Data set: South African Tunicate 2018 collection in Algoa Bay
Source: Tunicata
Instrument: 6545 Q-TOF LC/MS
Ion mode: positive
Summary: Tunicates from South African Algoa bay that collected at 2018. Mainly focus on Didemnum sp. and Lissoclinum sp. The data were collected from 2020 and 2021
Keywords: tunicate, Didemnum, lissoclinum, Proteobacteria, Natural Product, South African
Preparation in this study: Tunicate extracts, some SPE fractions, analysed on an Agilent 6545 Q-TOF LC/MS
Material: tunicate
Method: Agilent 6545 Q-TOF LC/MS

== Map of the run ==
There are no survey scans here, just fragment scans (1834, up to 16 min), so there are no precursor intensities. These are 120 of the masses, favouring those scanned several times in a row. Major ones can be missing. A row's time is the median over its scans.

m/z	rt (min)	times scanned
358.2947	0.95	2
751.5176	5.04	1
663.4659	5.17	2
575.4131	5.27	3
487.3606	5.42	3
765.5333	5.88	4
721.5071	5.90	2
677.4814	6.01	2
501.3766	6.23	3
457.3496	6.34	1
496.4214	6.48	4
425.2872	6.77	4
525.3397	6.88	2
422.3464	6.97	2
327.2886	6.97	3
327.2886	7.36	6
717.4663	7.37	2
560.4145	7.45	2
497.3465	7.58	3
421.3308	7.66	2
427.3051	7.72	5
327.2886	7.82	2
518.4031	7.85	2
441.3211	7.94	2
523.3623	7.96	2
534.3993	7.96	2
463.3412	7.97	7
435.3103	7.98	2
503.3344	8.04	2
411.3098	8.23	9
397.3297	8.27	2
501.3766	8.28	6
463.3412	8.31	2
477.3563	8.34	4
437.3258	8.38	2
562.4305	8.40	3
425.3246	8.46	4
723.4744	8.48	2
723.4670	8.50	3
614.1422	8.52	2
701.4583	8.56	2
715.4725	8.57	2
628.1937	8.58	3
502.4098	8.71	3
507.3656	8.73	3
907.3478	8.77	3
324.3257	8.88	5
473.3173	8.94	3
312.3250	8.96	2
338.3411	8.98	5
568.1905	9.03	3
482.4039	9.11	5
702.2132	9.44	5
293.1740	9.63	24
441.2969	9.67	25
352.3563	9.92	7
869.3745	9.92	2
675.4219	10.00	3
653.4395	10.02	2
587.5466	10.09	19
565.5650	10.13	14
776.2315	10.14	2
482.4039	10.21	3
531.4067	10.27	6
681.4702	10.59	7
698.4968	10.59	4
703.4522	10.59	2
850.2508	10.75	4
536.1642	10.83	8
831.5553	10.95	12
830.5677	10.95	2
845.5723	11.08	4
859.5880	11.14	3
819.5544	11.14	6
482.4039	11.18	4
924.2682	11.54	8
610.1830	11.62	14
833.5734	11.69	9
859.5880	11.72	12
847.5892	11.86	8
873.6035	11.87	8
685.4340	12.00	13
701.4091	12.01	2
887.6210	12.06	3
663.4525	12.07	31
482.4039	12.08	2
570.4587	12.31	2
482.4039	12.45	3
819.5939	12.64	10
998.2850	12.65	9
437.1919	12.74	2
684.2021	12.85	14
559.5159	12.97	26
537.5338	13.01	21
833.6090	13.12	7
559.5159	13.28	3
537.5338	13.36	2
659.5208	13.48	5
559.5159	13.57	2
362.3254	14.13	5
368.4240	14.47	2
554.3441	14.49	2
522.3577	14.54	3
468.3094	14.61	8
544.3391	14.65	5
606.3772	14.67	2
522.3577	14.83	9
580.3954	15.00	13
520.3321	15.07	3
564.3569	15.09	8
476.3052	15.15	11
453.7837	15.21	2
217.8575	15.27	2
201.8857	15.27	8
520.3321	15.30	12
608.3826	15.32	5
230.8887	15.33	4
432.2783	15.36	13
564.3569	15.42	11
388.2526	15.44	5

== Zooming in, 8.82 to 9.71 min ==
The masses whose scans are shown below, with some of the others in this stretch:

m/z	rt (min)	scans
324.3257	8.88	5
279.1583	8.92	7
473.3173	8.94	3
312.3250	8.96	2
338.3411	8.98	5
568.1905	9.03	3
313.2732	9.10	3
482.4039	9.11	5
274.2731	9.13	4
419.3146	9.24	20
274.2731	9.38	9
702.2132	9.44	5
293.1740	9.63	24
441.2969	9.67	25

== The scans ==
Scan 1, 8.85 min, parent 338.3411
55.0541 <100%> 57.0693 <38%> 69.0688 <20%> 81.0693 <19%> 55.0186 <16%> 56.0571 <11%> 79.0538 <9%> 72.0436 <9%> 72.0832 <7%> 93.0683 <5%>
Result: The ion is C22H44NO+.
Assigned peaks:
  55.0186 C3H3O+
  55.0541 C4H7+
  57.0693 C4H9+
  69.0688 C5H9+
  72.0436 C3H6NO+
  79.0538 C6H7+
  81.0693 C6H9+

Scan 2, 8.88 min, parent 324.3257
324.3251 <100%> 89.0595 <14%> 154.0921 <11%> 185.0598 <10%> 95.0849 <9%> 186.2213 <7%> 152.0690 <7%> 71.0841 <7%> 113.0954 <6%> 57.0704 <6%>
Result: Tentative composition C21H42NO+. This scan alone may not settle the call.

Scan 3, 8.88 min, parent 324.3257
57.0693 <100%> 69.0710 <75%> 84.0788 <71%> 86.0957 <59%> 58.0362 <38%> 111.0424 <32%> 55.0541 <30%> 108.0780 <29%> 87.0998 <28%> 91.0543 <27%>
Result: Tentative composition C21H42NO+.

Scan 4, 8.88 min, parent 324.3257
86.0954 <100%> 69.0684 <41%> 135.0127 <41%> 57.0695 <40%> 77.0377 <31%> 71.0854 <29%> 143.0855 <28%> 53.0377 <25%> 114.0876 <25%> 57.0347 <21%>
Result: Tentative composition C21H42NO+. This scan alone may not settle the call.
Assigned peaks:
  53.0377 C4H5+
  57.0695 C4H9+
  71.0854 C5H11+
  77.0377 C6H5+
  86.0954 C5H12N+

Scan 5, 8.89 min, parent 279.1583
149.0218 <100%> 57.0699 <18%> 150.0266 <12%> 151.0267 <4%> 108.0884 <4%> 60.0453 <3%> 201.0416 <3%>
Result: The ion is C16H23O4+. This scan alone may not settle the call. Some main peaks are unassigned, so the spectrum may be mixed.

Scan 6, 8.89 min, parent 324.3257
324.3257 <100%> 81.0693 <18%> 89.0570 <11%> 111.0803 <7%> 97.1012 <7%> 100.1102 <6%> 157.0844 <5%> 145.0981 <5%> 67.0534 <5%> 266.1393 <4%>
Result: Tentative composition C21H42NO+.

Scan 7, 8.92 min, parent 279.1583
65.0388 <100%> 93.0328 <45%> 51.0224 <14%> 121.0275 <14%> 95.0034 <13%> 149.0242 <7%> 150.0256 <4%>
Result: C16H23O4+; most likely C16H22O4 as [M+H]+. No structure assigned. Likely class: Benzene and substituted derivatives.
Assigned peaks:
  51.0224 C4H3+
  65.0388 C5H5+
  93.0328 C6H5O+
  121.0275 C7H5O2+

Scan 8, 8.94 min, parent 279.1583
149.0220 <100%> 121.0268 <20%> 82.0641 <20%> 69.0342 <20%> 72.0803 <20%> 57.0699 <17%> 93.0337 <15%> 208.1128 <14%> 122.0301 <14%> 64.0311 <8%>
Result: C16H23O4+; most likely C16H22O4 as [M+H]+. No structure assigned.

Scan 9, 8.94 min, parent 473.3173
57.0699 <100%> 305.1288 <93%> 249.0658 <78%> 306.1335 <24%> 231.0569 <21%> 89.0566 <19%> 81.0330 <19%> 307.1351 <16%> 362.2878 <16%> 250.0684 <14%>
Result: C29H46O3P+; most likely C29H45O3P as [M+H]+. No structure assigned. Likely class: Benzene and substituted derivatives. This scan alone may not settle the call.
Structure candidates for C29H45O3P [M+H]+, most likely first:
  CC(C)(C)c1ccc(OP(C)(=O)Oc2ccc(C(C)(C)C)cc2C(C)(C)C)c(C(C)(C)C)c1, p=23%
  bis(2,4-ditert-butylphenyl) methyl phosphite, COP(Oc1ccc(C(C)(C)C)cc1C(C)(C)C)Oc1ccc(C(C)(C)C)cc1C(C)(C)C, p=16%
  Cc1cc(C(C)(C)C)c(OP(O)Oc2ccc(C(C)(C)C)cc2C(C)(C)C)c(C(C)(C)C)c1, p=5%
  other, p=56%
Assigned peaks:
  57.0699 C4H9+
  305.1288 C17H22O3P+

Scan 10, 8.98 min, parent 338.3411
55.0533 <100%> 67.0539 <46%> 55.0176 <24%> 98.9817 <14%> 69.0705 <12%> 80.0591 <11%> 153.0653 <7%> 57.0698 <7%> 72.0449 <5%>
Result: The ion is C22H44NO+.
Assigned peaks:
  55.0176 C3H3O+
  55.0533 C4H7+
  57.0698 C4H9+
  67.0539 C5H7+
  69.0705 C5H9+
  72.0449 C3H6NO+

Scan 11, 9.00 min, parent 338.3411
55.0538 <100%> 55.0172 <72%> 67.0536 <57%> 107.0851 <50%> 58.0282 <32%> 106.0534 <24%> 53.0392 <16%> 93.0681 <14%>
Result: C22H44NO+; most likely C22H43NO as [M+H]+. No structure assigned.
Assigned peaks:
  53.0392 C4H5+
  55.0172 C3H3O+
  55.0538 C4H7+
  58.0282 C2H4NO+
  67.0536 C5H7+
  107.0851 C8H11+

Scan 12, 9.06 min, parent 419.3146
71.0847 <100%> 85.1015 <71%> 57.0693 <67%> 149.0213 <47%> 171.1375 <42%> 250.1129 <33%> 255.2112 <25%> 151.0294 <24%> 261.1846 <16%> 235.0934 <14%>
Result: C26H43O4+; most likely C26H42O4 as [M+H]+. No structure assigned. Likely class: Benzene and substituted derivatives.
Structure candidates for C26H42O4 [M+H]+, most likely first:
  Maxacalcitol, C=C1C(=CC=C2CCCC3(C)C2CCC3C(C)OCCC(C)(C)O)CC(O)CC1O, p=43%
  Diisononyl phthalate, CC(C)CCCCCCOC(=O)c1ccccc1C(=O)OCCCCCCC(C)C, p=13%
  Bis(3,5,5-trimethylhexyl) phthalate, CC(CCOC(=O)c1ccccc1C(=O)OCCC(C)CC(C)(C)C)CC(C)(C)C, p=5%
  bis(4,5-dimethylheptyl) benzene-1,2-dicarboxylate, CCC(C)C(C)CCCOC(=O)c1ccccc1C(=O)OCCCC(C)C(C)CC, p=4%
  other, p=35%
Assigned peaks:
  57.0693 C4H9+
  71.0847 C5H11+
  85.1015 C6H13+
  171.1375 C10H19O2+
  255.2112 C19H27+
  261.1846 C17H25O2+

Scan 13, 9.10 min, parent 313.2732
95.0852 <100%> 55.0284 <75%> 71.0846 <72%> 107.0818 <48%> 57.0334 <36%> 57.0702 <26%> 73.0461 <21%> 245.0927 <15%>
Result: The ion is C19H37O3+.
Assigned peaks:
  57.0334 C3H5O+
  57.0702 C4H9+
  71.0846 C5H11+
  95.0852 C7H11+

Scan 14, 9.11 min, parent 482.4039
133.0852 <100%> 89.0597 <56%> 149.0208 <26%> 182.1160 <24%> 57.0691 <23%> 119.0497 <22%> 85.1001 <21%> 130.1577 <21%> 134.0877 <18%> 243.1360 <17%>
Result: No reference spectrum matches. No formula scored well. By mass alone: 89.0597 C4H9O2+, 57.0691 C4H9+. Commonly read as 89.0597 (polyethylene glycol unit), though other structures fit.

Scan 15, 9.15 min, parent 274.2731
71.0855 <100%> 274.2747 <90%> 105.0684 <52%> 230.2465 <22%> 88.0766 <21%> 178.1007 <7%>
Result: The ion is C16H36NO2+.
Assigned peaks:
  71.0855 C5H11+
  230.2465 C14H32NO+ (loss of C2H4O)
  274.2747 C16H36NO2+ (precursor)

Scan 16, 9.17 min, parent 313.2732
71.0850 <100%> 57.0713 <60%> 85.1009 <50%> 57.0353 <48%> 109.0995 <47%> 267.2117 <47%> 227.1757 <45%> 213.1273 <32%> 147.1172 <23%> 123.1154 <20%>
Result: The ion is C19H37O3+.

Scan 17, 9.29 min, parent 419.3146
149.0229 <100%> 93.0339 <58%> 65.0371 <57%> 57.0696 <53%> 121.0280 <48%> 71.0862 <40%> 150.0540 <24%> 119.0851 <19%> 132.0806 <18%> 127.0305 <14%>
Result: Level 2: Diisononyl phthalate | C26H42O4 | [M+H]+ | CC(C)CCCCCCOC(=O)c1ccccc1C(=O)OCCCCCCC(C)C Stereochemistry is not determined.
Assigned peaks:
  57.0696 C4H9+
  71.0862 C5H11+
  93.0339 C6H5O+
  121.0280 C7H5O2+
  149.0229 C8H5O3+

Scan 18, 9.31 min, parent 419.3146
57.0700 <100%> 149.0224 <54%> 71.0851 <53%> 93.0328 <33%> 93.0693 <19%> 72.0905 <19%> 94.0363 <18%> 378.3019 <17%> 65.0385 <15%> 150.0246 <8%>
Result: Tentative: Diisononyl phthalate (C26H42O4, [M+H]+), CC(C)CCCCCCOC(=O)c1ccccc1C(=O)OCCCCCCC(C)C, or a close isomer.
Assigned peaks:
  57.0700 C4H9+
  65.0385 C5H5+
  71.0851 C5H11+
  93.0328 C6H5O+
  149.0224 C8H5O3+

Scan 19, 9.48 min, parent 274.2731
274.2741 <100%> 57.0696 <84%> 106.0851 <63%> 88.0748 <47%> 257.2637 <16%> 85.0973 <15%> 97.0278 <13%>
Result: The ion is C16H36NO2+.
Assigned peaks:
  57.0696 C4H9+
  88.0748 C4H10NO+
  274.2741 C16H36NO2+ (precursor)

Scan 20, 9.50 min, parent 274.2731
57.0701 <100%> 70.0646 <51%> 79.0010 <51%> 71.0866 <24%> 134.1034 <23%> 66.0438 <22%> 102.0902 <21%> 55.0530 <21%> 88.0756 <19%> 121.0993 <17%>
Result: The ion is C16H36NO2+. This scan alone may not settle the call.

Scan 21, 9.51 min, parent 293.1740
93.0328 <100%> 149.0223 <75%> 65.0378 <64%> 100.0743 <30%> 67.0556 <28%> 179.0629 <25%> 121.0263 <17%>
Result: C17H25O4+; most likely C17H24O4 as [M+H]+. No structure assigned. This scan alone may not settle the call.
Structure candidates for C17H24O4 [M+H]+, most likely first:
  2-nonoxycarbonylbenzoic acid, CCCCCCCCCOC(=O)c1ccccc1C(=O)O, p=21%
  monoisononyl phthalate, CC(C)CCCCCCOC(=O)c1ccccc1C(=O)O, p=11%
  1-O-butyl 2-O-pentyl benzene-1,2-dicarboxylate, CCCCCOC(=O)c1ccccc1C(=O)OCCCC, p=6%
  2-(2-methyloctoxycarbonyl)benzoic acid, CCCCCCC(C)COC(=O)c1ccccc1C(=O)O, p=5%
  other, p=57%
Assigned peaks:
  65.0378 C5H5+
  93.0328 C6H5O+
  149.0223 C8H5O3+

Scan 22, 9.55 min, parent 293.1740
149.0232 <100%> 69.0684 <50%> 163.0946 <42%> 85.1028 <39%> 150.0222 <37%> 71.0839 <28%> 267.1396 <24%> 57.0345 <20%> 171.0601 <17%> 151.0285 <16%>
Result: The ion is C17H25O4+. This scan alone may not settle the call. Some main peaks are unassigned, so the spectrum may be mixed.

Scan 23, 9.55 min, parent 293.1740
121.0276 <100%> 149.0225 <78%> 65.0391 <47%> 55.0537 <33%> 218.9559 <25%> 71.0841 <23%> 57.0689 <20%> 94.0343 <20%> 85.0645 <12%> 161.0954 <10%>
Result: C17H25O4+; most likely C17H24O4 as [M+H]+. No structure assigned. Likely class: Benzene and substituted derivatives.
Structure candidates for C17H24O4 [M+H]+, most likely first:
  monoisononyl phthalate, CC(C)CCCCCCOC(=O)c1ccccc1C(=O)O, p=12%
  2-nonoxycarbonylbenzoic acid, CCCCCCCCCOC(=O)c1ccccc1C(=O)O, p=8%
  other, p=80%
Assigned peaks:
  55.0537 C4H7+
  57.0689 C4H9+
  65.0391 C5H5+
  85.0645 C5H9O+
  121.0276 C7H5O2+
  149.0225 C8H5O3+
  161.0954 C11H13O+

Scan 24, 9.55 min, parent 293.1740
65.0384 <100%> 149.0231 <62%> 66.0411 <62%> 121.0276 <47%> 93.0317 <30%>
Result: C17H25O4+; most likely C17H24O4 as [M+H]+. No structure assigned. Likely class: Benzene and substituted derivatives.
Structure candidates for C17H24O4 [M+H]+, most likely first:
  monoisononyl phthalate, CC(C)CCCCCCOC(=O)c1ccccc1C(=O)O, p=16%
  2-nonoxycarbonylbenzoic acid, CCCCCCCCCOC(=O)c1ccccc1C(=O)O, p=14%
  1-O-butyl 2-O-pentyl benzene-1,2-dicarboxylate, CCCCCOC(=O)c1ccccc1C(=O)OCCCC, p=5%
  other, p=65%
Assigned peaks:
  65.0384 C5H5+
  121.0276 C7H5O2+
  149.0231 C8H5O3+

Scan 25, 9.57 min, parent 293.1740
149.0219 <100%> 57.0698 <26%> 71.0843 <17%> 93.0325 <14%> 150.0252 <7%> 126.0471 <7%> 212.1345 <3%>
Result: The ion is C17H25O4+. This scan alone may not settle the call.

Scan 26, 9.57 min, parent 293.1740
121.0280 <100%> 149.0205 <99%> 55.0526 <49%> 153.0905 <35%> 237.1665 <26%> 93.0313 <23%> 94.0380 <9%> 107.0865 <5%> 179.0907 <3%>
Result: The ion is C17H25O4+. This scan alone may not settle the call. Some main peaks are unassigned, so the spectrum may be mixed.

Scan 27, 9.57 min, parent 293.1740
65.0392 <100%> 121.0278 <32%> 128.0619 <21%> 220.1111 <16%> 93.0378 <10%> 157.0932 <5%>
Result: C17H25O4+; most likely C17H24O4 as [M+H]+. No structure assigned. Likely class: Benzene and substituted derivatives.
Assigned peaks:
  65.0392 C5H5+
  121.0278 C7H5O2+
  128.0619 C10H8+•

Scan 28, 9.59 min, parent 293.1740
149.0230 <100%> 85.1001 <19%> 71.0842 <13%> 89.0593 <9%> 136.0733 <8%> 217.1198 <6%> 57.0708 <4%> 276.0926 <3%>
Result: C17H25O4+; most likely C17H24O4 as [M+H]+. No structure assigned. Likely class: Benzene and substituted derivatives.
Structure candidates for C17H24O4 [M+H]+, most likely first:
  monoisononyl phthalate, CC(C)CCCCCCOC(=O)c1ccccc1C(=O)O, p=18%
  2-nonoxycarbonylbenzoic acid, CCCCCCCCCOC(=O)c1ccccc1C(=O)O, p=17%
  other, p=65%
Assigned peaks:
  149.0230 C8H5O3+

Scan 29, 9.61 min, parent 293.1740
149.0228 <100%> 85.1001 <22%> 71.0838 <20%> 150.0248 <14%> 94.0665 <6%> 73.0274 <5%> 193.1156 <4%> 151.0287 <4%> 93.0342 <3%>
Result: C17H25O4+; most likely C17H24O4 as [M+H]+. No structure assigned. Likely class: Benzene and substituted derivatives. This scan alone may not settle the call.
Structure candidates for C17H24O4 [M+H]+, most likely first:
  monoisononyl phthalate, CC(C)CCCCCCOC(=O)c1ccccc1C(=O)O, p=12%
  1-O-butyl 2-O-pentyl benzene-1,2-dicarboxylate, CCCCCOC(=O)c1ccccc1C(=O)OCCCC, p=7%
  2-nonoxycarbonylbenzoic acid, CCCCCCCCCOC(=O)c1ccccc1C(=O)O, p=4%
  other, p=77%
Assigned peaks:
  73.0274 C3H5O2+
  149.0228 C8H5O3+

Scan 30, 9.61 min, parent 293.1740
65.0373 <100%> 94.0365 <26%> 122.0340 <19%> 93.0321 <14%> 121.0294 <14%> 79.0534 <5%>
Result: Tentative composition C17H25O4+. This scan alone may not settle the call.

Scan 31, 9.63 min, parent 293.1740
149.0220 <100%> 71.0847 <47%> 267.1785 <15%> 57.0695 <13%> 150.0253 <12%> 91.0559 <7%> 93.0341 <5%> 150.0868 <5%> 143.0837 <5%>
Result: The ion is C17H25O4+. This scan alone may not settle the call.

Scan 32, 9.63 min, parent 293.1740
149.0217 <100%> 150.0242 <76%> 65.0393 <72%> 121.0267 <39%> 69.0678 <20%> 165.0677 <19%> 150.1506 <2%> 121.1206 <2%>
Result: Tentative composition C17H25O4+. Some main peaks are unassigned, so the spectrum may be mixed.

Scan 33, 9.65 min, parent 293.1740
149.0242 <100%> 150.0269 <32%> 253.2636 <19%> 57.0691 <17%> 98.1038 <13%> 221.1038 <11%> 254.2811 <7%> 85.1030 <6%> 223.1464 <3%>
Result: C17H25O4+; most likely C17H24O4 as [M+H]+. No structure assigned. This scan alone may not settle the call.
Structure candidates for C17H24O4 [M+H]+, most likely first:
  monoisononyl phthalate, CC(C)CCCCCCOC(=O)c1ccccc1C(=O)O, p=12%
  1-O-butyl 2-O-pentyl benzene-1,2-dicarboxylate, CCCCCOC(=O)c1ccccc1C(=O)OCCCC, p=7%
  2-nonoxycarbonylbenzoic acid, CCCCCCCCCOC(=O)c1ccccc1C(=O)O, p=4%
  other, p=77%
Assigned peaks:
  57.0691 C4H9+
  149.0242 C8H5O3+

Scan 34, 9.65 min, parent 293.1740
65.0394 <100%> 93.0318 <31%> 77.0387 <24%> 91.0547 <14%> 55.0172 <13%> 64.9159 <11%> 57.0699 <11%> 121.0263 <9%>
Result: C17H25O4+; most likely C17H24O4 as [M+H]+. No structure assigned. Likely class: Benzene and substituted derivatives.
Assigned peaks:
  55.0172 C3H3O+
  57.0699 C4H9+
  65.0394 C5H5+
  77.0387 C6H5+
  91.0547 C7H7+

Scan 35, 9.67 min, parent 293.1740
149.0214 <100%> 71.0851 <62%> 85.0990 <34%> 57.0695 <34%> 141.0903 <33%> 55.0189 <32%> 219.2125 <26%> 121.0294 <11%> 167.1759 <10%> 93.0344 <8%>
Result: The ion is C17H25O4+. This scan alone may not settle the call.

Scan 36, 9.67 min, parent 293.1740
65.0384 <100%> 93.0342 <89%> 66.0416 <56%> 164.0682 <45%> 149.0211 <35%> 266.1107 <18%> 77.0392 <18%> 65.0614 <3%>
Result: C17H25O4+; most likely C17H24O4 as [M+H]+. No structure assigned. This scan alone may not settle the call.
Structure candidates for C17H24O4 [M+H]+, most likely first:
  2-nonoxycarbonylbenzoic acid, CCCCCCCCCOC(=O)c1ccccc1C(=O)O, p=21%
  monoisononyl phthalate, CC(C)CCCCCCOC(=O)c1ccccc1C(=O)O, p=11%
  1-O-butyl 2-O-pentyl benzene-1,2-dicarboxylate, CCCCCOC(=O)c1ccccc1C(=O)OCCCC, p=6%
  2-(2-methyloctoxycarbonyl)benzoic acid, CCCCCCC(C)COC(=O)c1ccccc1C(=O)O, p=5%
  other, p=57%
Assigned peaks:
  65.0384 C5H5+
  77.0392 C6H5+
  93.0342 C6H5O+

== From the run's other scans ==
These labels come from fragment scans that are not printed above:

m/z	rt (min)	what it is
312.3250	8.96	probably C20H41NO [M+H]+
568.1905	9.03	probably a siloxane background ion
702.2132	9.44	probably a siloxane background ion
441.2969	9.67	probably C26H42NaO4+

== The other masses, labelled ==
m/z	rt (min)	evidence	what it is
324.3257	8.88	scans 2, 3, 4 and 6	tentatively C21H42NO+
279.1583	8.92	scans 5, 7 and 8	probably C16H22O4 [M+H]+
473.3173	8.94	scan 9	probably C29H45O3P [M+H]+
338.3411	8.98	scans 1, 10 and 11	probably C22H43NO [M+H]+
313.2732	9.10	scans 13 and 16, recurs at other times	C19H37O3+ (perhaps background, or a peak's tail)
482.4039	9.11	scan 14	unknown
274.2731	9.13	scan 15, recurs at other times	C16H36NO2+ (perhaps background, or a peak's tail)
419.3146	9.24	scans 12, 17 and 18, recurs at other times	putatively Diisononyl phthalate or an isomer, C26H42O4 [M+H]+, usually a lab contaminant (perhaps background, or a peak's tail)
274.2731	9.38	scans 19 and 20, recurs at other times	C16H36NO2+ (perhaps background, or a peak's tail)
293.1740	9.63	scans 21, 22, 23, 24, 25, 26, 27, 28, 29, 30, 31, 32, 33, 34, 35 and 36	probably C17H24O4 [M+H]+